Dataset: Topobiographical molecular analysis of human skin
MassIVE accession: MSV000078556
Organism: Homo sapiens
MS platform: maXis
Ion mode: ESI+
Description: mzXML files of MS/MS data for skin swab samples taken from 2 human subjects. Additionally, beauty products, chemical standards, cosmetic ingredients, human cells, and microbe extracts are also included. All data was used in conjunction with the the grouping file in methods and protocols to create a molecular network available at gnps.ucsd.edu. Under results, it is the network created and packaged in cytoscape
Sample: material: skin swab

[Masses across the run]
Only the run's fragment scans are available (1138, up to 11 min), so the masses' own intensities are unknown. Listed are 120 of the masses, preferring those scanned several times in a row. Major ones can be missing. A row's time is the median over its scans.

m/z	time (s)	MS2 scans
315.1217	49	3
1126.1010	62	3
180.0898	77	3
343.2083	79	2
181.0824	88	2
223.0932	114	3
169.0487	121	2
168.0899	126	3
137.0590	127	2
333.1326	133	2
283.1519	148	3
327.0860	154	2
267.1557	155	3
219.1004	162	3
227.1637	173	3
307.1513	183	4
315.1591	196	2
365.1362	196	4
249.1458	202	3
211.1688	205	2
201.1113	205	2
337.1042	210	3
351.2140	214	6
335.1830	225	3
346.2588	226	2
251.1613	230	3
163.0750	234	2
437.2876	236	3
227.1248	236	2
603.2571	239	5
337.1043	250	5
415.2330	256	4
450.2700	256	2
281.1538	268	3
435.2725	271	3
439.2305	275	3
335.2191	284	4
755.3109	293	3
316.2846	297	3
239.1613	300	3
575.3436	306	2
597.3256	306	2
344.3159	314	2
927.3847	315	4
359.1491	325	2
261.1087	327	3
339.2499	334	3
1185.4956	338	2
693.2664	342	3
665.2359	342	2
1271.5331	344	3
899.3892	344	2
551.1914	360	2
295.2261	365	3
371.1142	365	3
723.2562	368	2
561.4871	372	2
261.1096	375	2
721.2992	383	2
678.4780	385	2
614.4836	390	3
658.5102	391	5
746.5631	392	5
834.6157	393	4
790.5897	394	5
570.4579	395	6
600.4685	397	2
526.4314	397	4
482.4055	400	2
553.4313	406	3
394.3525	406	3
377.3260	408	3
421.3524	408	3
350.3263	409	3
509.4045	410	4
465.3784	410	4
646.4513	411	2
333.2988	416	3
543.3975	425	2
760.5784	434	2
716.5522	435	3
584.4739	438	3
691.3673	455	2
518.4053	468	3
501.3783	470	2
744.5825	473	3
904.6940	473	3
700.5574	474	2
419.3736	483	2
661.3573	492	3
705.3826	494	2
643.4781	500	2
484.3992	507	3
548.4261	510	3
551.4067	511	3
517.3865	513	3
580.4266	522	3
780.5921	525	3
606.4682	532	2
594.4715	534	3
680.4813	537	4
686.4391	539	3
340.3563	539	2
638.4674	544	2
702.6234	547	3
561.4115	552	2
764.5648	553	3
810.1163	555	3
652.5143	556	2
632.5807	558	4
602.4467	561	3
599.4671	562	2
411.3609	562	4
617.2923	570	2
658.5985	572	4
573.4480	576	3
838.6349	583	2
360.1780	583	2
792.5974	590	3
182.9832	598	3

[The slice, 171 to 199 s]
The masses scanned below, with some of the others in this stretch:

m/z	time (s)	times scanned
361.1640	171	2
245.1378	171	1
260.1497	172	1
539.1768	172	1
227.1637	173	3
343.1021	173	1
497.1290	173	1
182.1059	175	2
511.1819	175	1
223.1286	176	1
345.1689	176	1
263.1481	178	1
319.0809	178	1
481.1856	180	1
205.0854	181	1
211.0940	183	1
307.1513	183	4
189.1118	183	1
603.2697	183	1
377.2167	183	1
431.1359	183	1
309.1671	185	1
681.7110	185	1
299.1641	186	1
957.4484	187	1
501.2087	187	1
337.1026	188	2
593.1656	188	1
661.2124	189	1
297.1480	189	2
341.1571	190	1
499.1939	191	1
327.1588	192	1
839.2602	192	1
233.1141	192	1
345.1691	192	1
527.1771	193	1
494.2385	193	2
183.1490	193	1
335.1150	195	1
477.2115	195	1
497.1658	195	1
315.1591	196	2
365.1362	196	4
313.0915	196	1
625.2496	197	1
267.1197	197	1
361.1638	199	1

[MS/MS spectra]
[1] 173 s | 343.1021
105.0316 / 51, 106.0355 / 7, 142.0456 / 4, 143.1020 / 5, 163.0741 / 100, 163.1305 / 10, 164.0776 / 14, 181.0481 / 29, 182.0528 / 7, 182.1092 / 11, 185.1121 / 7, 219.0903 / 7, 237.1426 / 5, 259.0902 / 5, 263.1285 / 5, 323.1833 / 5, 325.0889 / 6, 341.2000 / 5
C15H19O9+; most likely C15H20O10 as [M+H-H2O]+. No structure assigned. A better scan would help confirm this. Confidence 0.74.
Structure candidates for C15H20O10 [M+H-H2O]+, most likely first: 24% COc1cc(C(=O)OCC2OC(O)C(O)C(O)C2O)cc(OC)c1O | 7% Benzoic acid + 1O, 2MeO, O-Hex, COc1cc(C(=O)OC2OC(CO)C(O)C(O)C2O)cc(OC)c1O | 4% COc1cc(C(=O)OC2C(O)OC(CO)C(O)C2O)cc(OC)c1O | 3% COc1cc(C(=O)OC2C(O)C(O)OC(CO)C2O)cc(OC)c1O (in silico) | 62% none of these
Peak formulas, by exact mass: 105.0316 = C7H5O+ | 163.0741 = C10H11O2+ | 181.0481 = C9H9O4+ | 325.0889 = C15H17O8+ (H2O lost)

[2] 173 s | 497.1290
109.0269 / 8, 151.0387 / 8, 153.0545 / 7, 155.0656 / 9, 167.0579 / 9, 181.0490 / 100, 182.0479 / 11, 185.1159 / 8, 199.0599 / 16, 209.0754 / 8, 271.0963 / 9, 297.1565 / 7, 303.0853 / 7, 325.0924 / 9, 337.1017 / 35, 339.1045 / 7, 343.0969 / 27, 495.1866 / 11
Ion formula probably C22H25O13+. Confidence 0.84.
Structure candidates for C22H24O13 [M+H]+, most likely first: 10% COc1cc(C(=O)OCC2OC(Oc3ccc(O)c(C(=O)O)c3)C(O)C(O)C2O)cc(OC)c1O | 6% COc1cc(C(=O)OCC2OC(Oc3cc(C(=O)O)ccc3O)C(O)C(O)C2O)cc(OC)c1O | 84% none of these
Peak formulas, by exact mass: 109.0269 = C6H5O2+ | 151.0387 = C8H7O3+ | 153.0545 = C8H9O3+ | 181.0490 = C9H9O4+ | 185.1159 = C10H17O3+ | 199.0599 = C9H11O5+ | 271.0963 = C16H15O4+ | 303.0853 = C16H15O6+ | 325.0924 = C15H17O8+ | 337.1017 = C20H17O5+ | 343.0969 = C15H19O9+

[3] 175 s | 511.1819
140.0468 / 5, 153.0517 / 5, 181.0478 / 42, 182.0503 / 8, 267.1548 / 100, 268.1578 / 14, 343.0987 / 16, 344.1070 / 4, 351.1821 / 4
C24H31O12+; most likely C24H30O12 as [M+H]+. No structure assigned. Confidence 0.75.
Peak formulas, by exact mass: 181.0478 = C9H9O4+ | 267.1548 = C15H23O4+ | 343.0987 = C15H19O9+ | 351.1821 = C19H27O6+

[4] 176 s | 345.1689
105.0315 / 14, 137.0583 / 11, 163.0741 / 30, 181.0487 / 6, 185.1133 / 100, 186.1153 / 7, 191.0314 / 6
Ion formula probably C20H25O5+. A better scan would help confirm this. Some main peaks are unassigned, so the spectrum may be mixed.

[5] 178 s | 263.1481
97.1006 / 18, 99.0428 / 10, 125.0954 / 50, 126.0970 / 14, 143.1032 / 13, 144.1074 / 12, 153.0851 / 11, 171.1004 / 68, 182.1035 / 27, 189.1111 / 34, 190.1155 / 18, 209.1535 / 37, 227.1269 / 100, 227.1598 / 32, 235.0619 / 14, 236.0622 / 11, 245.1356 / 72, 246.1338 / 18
Tentatively the lipid MG 9:1;O2 (C12H22O6, [M+H]+). Confidence 0.52.
Peak formulas, by exact mass: 97.1006 = C7H13+ | 99.0428 = C5H7O2+ | 125.0954 = C8H13O+ | 171.1004 = C9H15O3+ (C3H8O3 lost) | 189.1111 = C9H17O4+ (C3H6O2 lost) | 227.1269 = C12H19O4+ (2 H2O lost) | 245.1356 = C12H21O5+ (H2O lost)

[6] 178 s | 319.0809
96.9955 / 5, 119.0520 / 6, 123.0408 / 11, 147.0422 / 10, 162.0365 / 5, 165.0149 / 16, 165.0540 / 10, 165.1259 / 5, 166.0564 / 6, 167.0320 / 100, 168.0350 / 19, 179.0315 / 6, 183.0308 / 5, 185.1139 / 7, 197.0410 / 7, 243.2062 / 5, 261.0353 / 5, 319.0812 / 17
Ion formula probably C16H15O7+. A better scan would help confirm this. Confidence 0.74.
Peak formulas, by exact mass: 147.0422 = C9H7O2+ | 165.0540 = C9H9O3+ | 167.0320 = C8H7O4+ | 179.0315 = C9H7O4+ | 197.0410 = C9H9O5+ | 261.0353 = C13H9O6+ (C3H6O lost) | 319.0812 = C16H15O7+ precursor

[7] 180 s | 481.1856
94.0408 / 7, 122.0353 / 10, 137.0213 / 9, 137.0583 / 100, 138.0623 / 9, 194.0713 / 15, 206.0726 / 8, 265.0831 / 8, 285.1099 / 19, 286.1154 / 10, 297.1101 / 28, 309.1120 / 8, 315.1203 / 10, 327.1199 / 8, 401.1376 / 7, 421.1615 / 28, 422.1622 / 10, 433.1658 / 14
Ion formula probably C27H29O8+. A better scan would help confirm this. Confidence 0.87.
Peak formulas, by exact mass: 137.0213 = C7H5O3+ | 137.0583 = C8H9O2+ | 265.0831 = C17H13O3+ | 285.1099 = C17H17O4+ | 297.1101 = C18H17O4+ | 309.1120 = C19H17O4+ | 315.1203 = C18H19O5+ | 327.1199 = C19H19O5+ | 401.1376 = C25H21O5+ | 421.1615 = C25H25O6+ (C2H4O2 lost) | 433.1658 = C26H25O6+ (CH4O2 lost)

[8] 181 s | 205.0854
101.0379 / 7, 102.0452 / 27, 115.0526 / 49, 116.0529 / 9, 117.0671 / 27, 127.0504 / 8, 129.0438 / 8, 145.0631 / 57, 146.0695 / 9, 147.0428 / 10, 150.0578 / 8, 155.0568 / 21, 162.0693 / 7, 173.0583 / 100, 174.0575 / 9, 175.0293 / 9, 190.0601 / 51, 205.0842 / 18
Ion formula probably C12H13O3+. Confidence 0.60.
Peak formulas, by exact mass: 101.0379 = C8H5+ | 115.0526 = C9H7+ (C3H6O3 lost) | 145.0631 = C10H9O+ (C2H4O2 lost) | 147.0428 = C9H7O2+ (C3H6O lost) | 173.0583 = C11H9O2+ (CH4O lost) | 205.0842 = C12H13O3+ precursor

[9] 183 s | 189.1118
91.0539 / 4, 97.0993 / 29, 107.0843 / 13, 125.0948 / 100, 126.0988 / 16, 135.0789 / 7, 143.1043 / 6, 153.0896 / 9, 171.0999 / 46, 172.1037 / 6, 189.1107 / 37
Tentatively Azelaic acid, O=C(O)CCCCCCCC(=O)O (C9H16O4, [M+H]+). Confidence 0.67. Likely class: Fatty Acyls.
Structure candidates for C9H16O4 [M+H]+, most likely first: 67% Azelaic acid, O=C(O)CCCCCCCC(=O)O | 33% none of these
Peak formulas, by exact mass: 91.0539 = C7H7+ | 97.0993 = C7H13+ (C2H4O4 lost) | 107.0843 = C8H11+ | 125.0948 = C8H13O+ (CH2O2 + H2O lost) | 135.0789 = C9H11O+ (3 H2O lost) | 143.1043 = C8H15O2+ (CH2O2 lost) | 153.0896 = C9H13O2+ (2 H2O lost) | 171.0999 = C9H15O3+ (H2O lost) | 189.1107 = C9H17O4+ precursor

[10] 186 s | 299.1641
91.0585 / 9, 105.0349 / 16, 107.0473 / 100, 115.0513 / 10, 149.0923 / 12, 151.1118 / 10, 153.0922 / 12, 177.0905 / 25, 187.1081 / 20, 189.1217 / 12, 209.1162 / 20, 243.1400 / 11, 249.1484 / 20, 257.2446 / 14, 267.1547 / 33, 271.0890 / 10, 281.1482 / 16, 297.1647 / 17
Ion formula C19H23O3+; adduct and structure open.

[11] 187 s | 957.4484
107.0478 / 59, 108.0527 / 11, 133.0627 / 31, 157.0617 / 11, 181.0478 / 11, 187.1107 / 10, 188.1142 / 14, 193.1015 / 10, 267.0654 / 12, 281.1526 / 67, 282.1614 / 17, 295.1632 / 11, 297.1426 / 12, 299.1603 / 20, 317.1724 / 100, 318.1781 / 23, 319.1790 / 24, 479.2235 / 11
Ion formula probably C50H69O18+. Another ion of the same compound would help confirm this. Confidence 0.62.
Peak formulas, by exact mass: 107.0478 = C7H7O+ | 133.0627 = C9H9O+ | 181.0478 = C9H9O4+ | 187.1107 = C13H15O+ | 193.1015 = C15H13+ | 267.0654 = C16H11O4+ | 281.1526 = C19H21O2+ | 299.1603 = C19H23O3+ | 317.1724 = C19H25O4+

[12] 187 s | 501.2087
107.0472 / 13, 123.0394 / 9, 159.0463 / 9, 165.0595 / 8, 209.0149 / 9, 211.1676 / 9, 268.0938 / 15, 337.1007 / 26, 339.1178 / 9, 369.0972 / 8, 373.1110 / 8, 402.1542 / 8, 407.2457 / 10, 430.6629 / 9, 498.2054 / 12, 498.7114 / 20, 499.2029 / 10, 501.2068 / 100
Ion formula probably C25H34NaO9+. Another ion of the same compound would help confirm this.

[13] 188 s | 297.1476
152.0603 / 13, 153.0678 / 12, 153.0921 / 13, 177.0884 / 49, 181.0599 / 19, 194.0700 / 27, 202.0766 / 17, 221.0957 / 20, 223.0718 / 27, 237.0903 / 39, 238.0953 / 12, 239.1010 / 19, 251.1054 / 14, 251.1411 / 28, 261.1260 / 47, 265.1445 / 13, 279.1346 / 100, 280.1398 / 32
Ion formula probably C19H21O3+. A better scan would help confirm this. Confidence 0.86.
Peak formulas, by exact mass: 153.0678 = C12H9+ | 177.0884 = C11H13O2+ | 221.0957 = C16H13O+ (C3H8O2 lost) | 223.0718 = C15H11O2+ (C4H10O lost) | 237.0903 = C16H13O2+ (C3H8O lost) | 251.1054 = C17H15O2+ (C2H6O lost) | 251.1411 = C18H19O+ (CH2O2 lost) | 261.1260 = C19H17O+ (2 H2O lost) | 279.1346 = C19H19O2+ (H2O lost)

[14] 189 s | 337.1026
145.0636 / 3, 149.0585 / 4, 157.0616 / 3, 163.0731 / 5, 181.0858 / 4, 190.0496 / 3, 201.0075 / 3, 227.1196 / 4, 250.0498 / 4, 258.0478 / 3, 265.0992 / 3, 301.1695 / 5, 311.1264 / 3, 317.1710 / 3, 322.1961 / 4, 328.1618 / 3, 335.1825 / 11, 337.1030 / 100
Ion formula probably C18H18NaO5+. Another ion of the same compound would help confirm this.

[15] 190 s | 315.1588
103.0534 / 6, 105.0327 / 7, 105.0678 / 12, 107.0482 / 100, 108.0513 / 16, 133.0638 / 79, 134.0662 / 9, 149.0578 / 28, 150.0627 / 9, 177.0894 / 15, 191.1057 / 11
[M+H]+ of C19H22O4; probably Platyphyllonol, O=C(CCc1ccc(O)cc1)CC(O)CCc1ccc(O)cc1 or a near isomer. Confidence 0.82. Likely class: Diarylheptanoids.
Structure candidates for C19H22O4 [M+H]+, most likely first: 36% Platyphyllonol, O=C(CCc1ccc(O)cc1)CC(O)CCc1ccc(O)cc1 | 64% none of these
Peak formulas, by exact mass: 103.0534 = C8H7+ | 105.0327 = C7H5O+ | 105.0678 = C8H9+ | 107.0482 = C7H7O+ | 133.0638 = C9H9O+ | 149.0578 = C9H9O2+ | 177.0894 = C11H13O2+ | 191.1057 = C12H15O2+

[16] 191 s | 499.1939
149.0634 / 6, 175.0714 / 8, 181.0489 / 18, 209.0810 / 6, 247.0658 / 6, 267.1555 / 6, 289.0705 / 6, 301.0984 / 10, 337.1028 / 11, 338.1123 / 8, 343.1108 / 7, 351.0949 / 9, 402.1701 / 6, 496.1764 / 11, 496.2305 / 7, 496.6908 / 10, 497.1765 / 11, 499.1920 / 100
Tentatively O=C(CCc1ccc(O)cc1)CC(CCc1ccc(O)cc1)OC1OC(CO)C(O)C(O)C1O or a related isomer (C25H32O9, [M+Na]+). Another ion of the same compound would help confirm this. Confidence 0.70.
Peak formulas, by exact mass: 175.0714 = C9H12NaO2+ | 181.0489 = C9H9O4+ | 209.0810 = C11H13O4+ | 289.0705 = C15H13O6+ | 337.1028 = C18H18NaO5+ | 343.1108 = C17H20NaO6+ | 499.1920 = C25H32NaO9+ precursor

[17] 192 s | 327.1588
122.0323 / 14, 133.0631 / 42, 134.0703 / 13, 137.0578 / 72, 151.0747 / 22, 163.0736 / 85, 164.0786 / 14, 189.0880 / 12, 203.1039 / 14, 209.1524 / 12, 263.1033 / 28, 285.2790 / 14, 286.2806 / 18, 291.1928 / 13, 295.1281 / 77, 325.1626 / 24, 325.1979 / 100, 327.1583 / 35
Tentatively Secoisolariciresinol, COc1cc(CC(CO)C(CO)Cc2ccc(O)c(OC)c2)ccc1O (C20H26O6, [M+H-2H2O]+). Confidence 0.61.
Structure candidates, most likely first: 61% Secoisolariciresinol, COc1cc(CC(CO)C(CO)Cc2ccc(O)c(OC)c2)ccc1O as [M+H-2H2O]+ | 5% 3,4-Divanillyltetrahydrofuran, COc1cc(CC2COCC2Cc2ccc(O)c(OC)c2)ccc1O as [M+H-H2O]+ | 4% CC=Cc1cc(OC)c2c(c1)C(C)C(c1ccc(O)c(OC)c1)O2 as [M+H]+ | 30% none of these
Peak formulas, by exact mass: 133.0631 = C9H9O+ | 137.0578 = C8H9O2+ | 151.0747 = C9H11O2+ | 163.0736 = C10H11O2+ | 189.0880 = C12H13O2+ | 203.1039 = C13H15O2+ | 263.1033 = C18H15O2+ | 295.1281 = C19H19O3+ (CH4O lost) | 327.1583 = C20H23O4+ precursor

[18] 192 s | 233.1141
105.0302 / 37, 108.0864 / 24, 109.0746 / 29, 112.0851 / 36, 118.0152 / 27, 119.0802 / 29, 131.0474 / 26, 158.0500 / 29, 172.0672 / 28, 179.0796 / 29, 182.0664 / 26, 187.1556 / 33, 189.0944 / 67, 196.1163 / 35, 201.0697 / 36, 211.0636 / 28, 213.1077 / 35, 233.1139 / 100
Ion formula C12H18NaO3+; adduct and structure open. Another ion of the same compound would help confirm this.

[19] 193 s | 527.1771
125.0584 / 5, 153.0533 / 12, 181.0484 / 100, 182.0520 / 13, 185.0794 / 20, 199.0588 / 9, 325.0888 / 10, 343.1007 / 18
Tentatively COc1cc(C(=O)OCC2OC(Oc3cc(OC)c(OC)c(OC)c3)C(O)C(O)C2O)cc(OC)c1O or a related isomer (C24H30O13, [M+H]+). Confidence 0.53. Likely class: Tannins.
Structure candidates for C24H30O13 [M+H]+, most likely first: 12% COc1cc(C(=O)OCC2OC(Oc3cc(OC)c(OC)c(OC)c3)C(O)C(O)C2O)cc(OC)c1O | 4% COc1cc(OC)c(OC2OC(COC(=O)c3cc(OC)c(O)c(OC)c3)C(O)C(O)C2O)c(OC)c1 (in silico) | 84% none of these
Peak formulas, by exact mass: 125.0584 = C7H9O2+ | 153.0533 = C8H9O3+ | 181.0484 = C9H9O4+ | 185.0794 = C9H13O4+ | 199.0588 = C9H11O5+ | 325.0888 = C15H17O8+ | 343.1007 = C15H19O9+

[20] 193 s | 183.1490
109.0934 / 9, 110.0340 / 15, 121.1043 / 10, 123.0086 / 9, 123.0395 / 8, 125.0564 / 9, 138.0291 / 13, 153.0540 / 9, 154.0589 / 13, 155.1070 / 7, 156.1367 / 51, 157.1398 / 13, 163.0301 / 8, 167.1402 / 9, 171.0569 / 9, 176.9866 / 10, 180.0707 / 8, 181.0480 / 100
Ion formula probably C10H19N2O+. A better scan would help confirm this. Some main peaks are unassigned, so the spectrum may be mixed.

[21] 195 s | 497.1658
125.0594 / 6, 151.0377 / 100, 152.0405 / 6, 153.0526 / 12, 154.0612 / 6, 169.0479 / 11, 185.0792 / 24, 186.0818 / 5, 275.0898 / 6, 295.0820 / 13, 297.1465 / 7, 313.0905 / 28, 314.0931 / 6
Tentatively COc1cc(C(=O)OCC2OC(Oc3cc(OC)c(OC)c(OC)c3)C(O)C(O)C2O)ccc1O or a related isomer (C23H28O12, [M+H]+). Confidence 0.50. Likely class: Tannins.
Peak formulas, by exact mass: 125.0594 = C7H9O2+ | 151.0377 = C8H7O3+ | 153.0526 = C8H9O3+ | 169.0479 = C8H9O4+ | 185.0792 = C9H13O4+ | 275.0898 = C15H15O5+ | 295.0820 = C14H15O7+ | 297.1465 = C19H21O3+ | 313.0905 = C14H17O8+

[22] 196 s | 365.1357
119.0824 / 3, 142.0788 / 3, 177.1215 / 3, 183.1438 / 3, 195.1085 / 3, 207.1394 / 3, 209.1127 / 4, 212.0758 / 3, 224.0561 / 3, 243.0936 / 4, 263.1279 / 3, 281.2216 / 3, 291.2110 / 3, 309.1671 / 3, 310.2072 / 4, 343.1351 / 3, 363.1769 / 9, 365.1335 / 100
Ion formula C20H22NaO5+; adduct and structure open. Another ion of the same compound would help confirm this.

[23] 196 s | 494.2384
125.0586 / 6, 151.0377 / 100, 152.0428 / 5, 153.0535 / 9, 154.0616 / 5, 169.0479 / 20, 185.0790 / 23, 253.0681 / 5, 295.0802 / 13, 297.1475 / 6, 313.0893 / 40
Appears at about the same time as scan 16, and the two masses fit one molecule, C25H32O9, as [M+Na]+ there and [M+NH4]+ here. Tentatively O=C(CCc1ccc(O)cc1)CC(CCc1ccc(O)cc1)OC1OC(CO)C(O)C(O)C1O or a related isomer (C25H32O9, [M+NH4]+). A better scan would help confirm this. Confidence 0.59.
Structure candidates for C25H32O9 [M+NH4]+, most likely first: 31% O=C(CCc1ccc(O)cc1)CC(CCc1ccc(O)cc1)OC1OC(CO)C(O)C(O)C1O | 6% O=C(CCc1ccc(O)cc1)CC(CCc1ccc(O)cc1)OCC1OC(O)C(O)C(O)C1O | 63% none of these
Peak formulas, by exact mass: 125.0586 = C7H9O2+ | 151.0377 = C8H7O3+ | 153.0535 = C8H9O3+ | 169.0479 = C8H9O4+ | 185.0790 = C9H13O4+ | 253.0681 = C12H13O6+ | 295.0802 = C14H15O7+ | 297.1475 = C19H21O3+ | 313.0893 = C14H17O8+

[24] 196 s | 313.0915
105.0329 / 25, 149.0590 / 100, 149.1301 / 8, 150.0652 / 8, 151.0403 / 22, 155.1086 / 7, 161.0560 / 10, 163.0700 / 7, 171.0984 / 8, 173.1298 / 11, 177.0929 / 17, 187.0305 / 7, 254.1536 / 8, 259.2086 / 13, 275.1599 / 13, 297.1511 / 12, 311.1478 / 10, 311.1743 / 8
Ion formula probably C14H17O8+. The call may need more than this one scan. Confidence 0.54.
Peak formulas, by exact mass: 105.0329 = C7H5O+ | 149.0590 = C9H9O2+

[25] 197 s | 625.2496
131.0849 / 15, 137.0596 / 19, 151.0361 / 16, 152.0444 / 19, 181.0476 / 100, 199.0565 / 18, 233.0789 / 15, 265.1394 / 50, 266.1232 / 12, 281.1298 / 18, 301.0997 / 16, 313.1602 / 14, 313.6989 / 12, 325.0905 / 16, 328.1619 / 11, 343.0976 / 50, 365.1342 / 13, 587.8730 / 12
Ion formula probably C30H41O14+. Confidence 0.64.
Structure candidates for C30H40O14 [M+H]+, most likely first: 29% COc1cc(C(=O)OCC2OC(OC3CC4(C)COC(C)(C3)C4(O)C=CC(C)=CC(=O)O)C(O)C(O)C2O)cc(OC)c1O | 71% none of these
Peak formulas, by exact mass: 131.0849 = C10H11+ | 137.0596 = C8H9O2+ | 181.0476 = C9H9O4+ | 233.0789 = C13H13O4+ | 265.1394 = C15H21O4+ | 281.1298 = C22H17+ | 301.0997 = C24H13+ | 325.0905 = C15H17O8+

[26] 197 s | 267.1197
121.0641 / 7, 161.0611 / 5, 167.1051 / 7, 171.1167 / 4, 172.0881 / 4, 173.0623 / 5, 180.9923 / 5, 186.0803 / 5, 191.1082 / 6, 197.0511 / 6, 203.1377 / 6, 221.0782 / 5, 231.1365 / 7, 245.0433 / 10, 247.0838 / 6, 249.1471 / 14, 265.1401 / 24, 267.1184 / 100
Ion formula probably C14H19O5+. A better scan would help confirm this.

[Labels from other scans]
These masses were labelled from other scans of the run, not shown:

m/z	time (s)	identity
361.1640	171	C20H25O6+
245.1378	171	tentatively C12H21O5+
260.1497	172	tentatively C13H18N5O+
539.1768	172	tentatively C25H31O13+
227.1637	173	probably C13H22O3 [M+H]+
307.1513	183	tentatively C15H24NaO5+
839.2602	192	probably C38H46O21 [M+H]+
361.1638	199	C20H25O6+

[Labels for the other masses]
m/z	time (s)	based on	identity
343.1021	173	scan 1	probably C15H20O10 [M+H-H2O]+
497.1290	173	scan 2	tentatively C22H25O13+
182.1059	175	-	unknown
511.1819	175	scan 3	probably C24H30O12 [M+H]+
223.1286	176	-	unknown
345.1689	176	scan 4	tentatively C20H25O5+ (the spectrum may be mixed)
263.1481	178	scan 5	tentatively MG 9:1;O2, C12H22O6 [M+H]+
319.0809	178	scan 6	tentatively C16H15O7+
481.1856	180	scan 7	tentatively C27H29O8+
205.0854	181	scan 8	tentatively C12H13O3+
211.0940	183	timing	probably [M+Na]+ of the molecule that gives 189.1118 (tentatively Azelaic acid)
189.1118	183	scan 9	tentatively Azelaic acid, C9H16O4 [M+H]+
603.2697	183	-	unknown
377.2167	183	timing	probably [2M+H]+ of the molecule that gives 189.1118 (tentatively Azelaic acid)
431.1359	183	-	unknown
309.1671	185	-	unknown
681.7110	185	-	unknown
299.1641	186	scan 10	probably C19H23O3+
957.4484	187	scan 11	tentatively C50H69O18+
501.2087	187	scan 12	tentatively C25H34NaO9+
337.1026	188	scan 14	tentatively C18H18NaO5+
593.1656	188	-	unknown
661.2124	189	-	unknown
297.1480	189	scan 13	tentatively C19H21O3+
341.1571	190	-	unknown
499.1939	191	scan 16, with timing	probably [M+Na]+ of the molecule that gives 494.2385 (C25H32O9)
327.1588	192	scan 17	tentatively Secoisolariciresinol, C20H26O6 [M+H-2H2O]+
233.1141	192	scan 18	probably C12H18NaO3+
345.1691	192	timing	probably [M+H-H2O]+ of the molecule that gives 327.1588 (tentatively Secoisolariciresinol)
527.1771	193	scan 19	tentatively COc1cc(C(=O)OCC2OC(Oc3cc(OC)c(OC)c(OC)c3)C(O)C(O)C2O)cc(OC)c1O or an isomer, C24H30O13 [M+H]+
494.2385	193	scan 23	tentatively O=C(CCc1ccc(O)cc1)CC(CCc1ccc(O)cc1)OC1OC(CO)C(O)C(O)C1O or an isomer, C25H32O9 [M+NH4]+
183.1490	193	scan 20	tentatively C10H19N2O+ (the spectrum may be mixed)
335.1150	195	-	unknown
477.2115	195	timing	probably [M+H]+ of the molecule that gives 494.2385 (C25H32O9)
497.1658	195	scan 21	tentatively COc1cc(C(=O)OCC2OC(Oc3cc(OC)c(OC)c(OC)c3)C(O)C(O)C2O)ccc1O or an isomer, C23H28O12 [M+H]+
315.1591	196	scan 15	likely Platyphyllonol or an isomer, C19H22O4 [M+H]+
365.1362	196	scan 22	probably C20H22NaO5+
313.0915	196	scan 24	tentatively C14H17O8+
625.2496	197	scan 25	tentatively C30H41O14+
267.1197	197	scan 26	tentatively C14H19O5+

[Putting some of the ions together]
- At 183 s, 3 masses probably come from one molecule, tentatively Azelaic acid (C9H16O4): 189.1118 [M+H]+, 211.0940 [M+Na]+ and 377.2167 [2M+H]+.
- At 192 s, 2 masses probably come from one molecule, tentatively Secoisolariciresinol (C20H26O6): 327.1588 [M+H-2H2O]+ and 345.1691 [M+H-H2O]+.
- At 193 s, 3 masses probably come from one molecule, tentatively O=C(CCc1ccc(O)cc1)CC(CCc1ccc(O)cc1)OC1OC(CO)C(O)C(O)C1O or an isomer (C25H32O9): 494.2385 [M+NH4]+, 477.2115 [M+H]+ and 499.1939 [M+Na]+.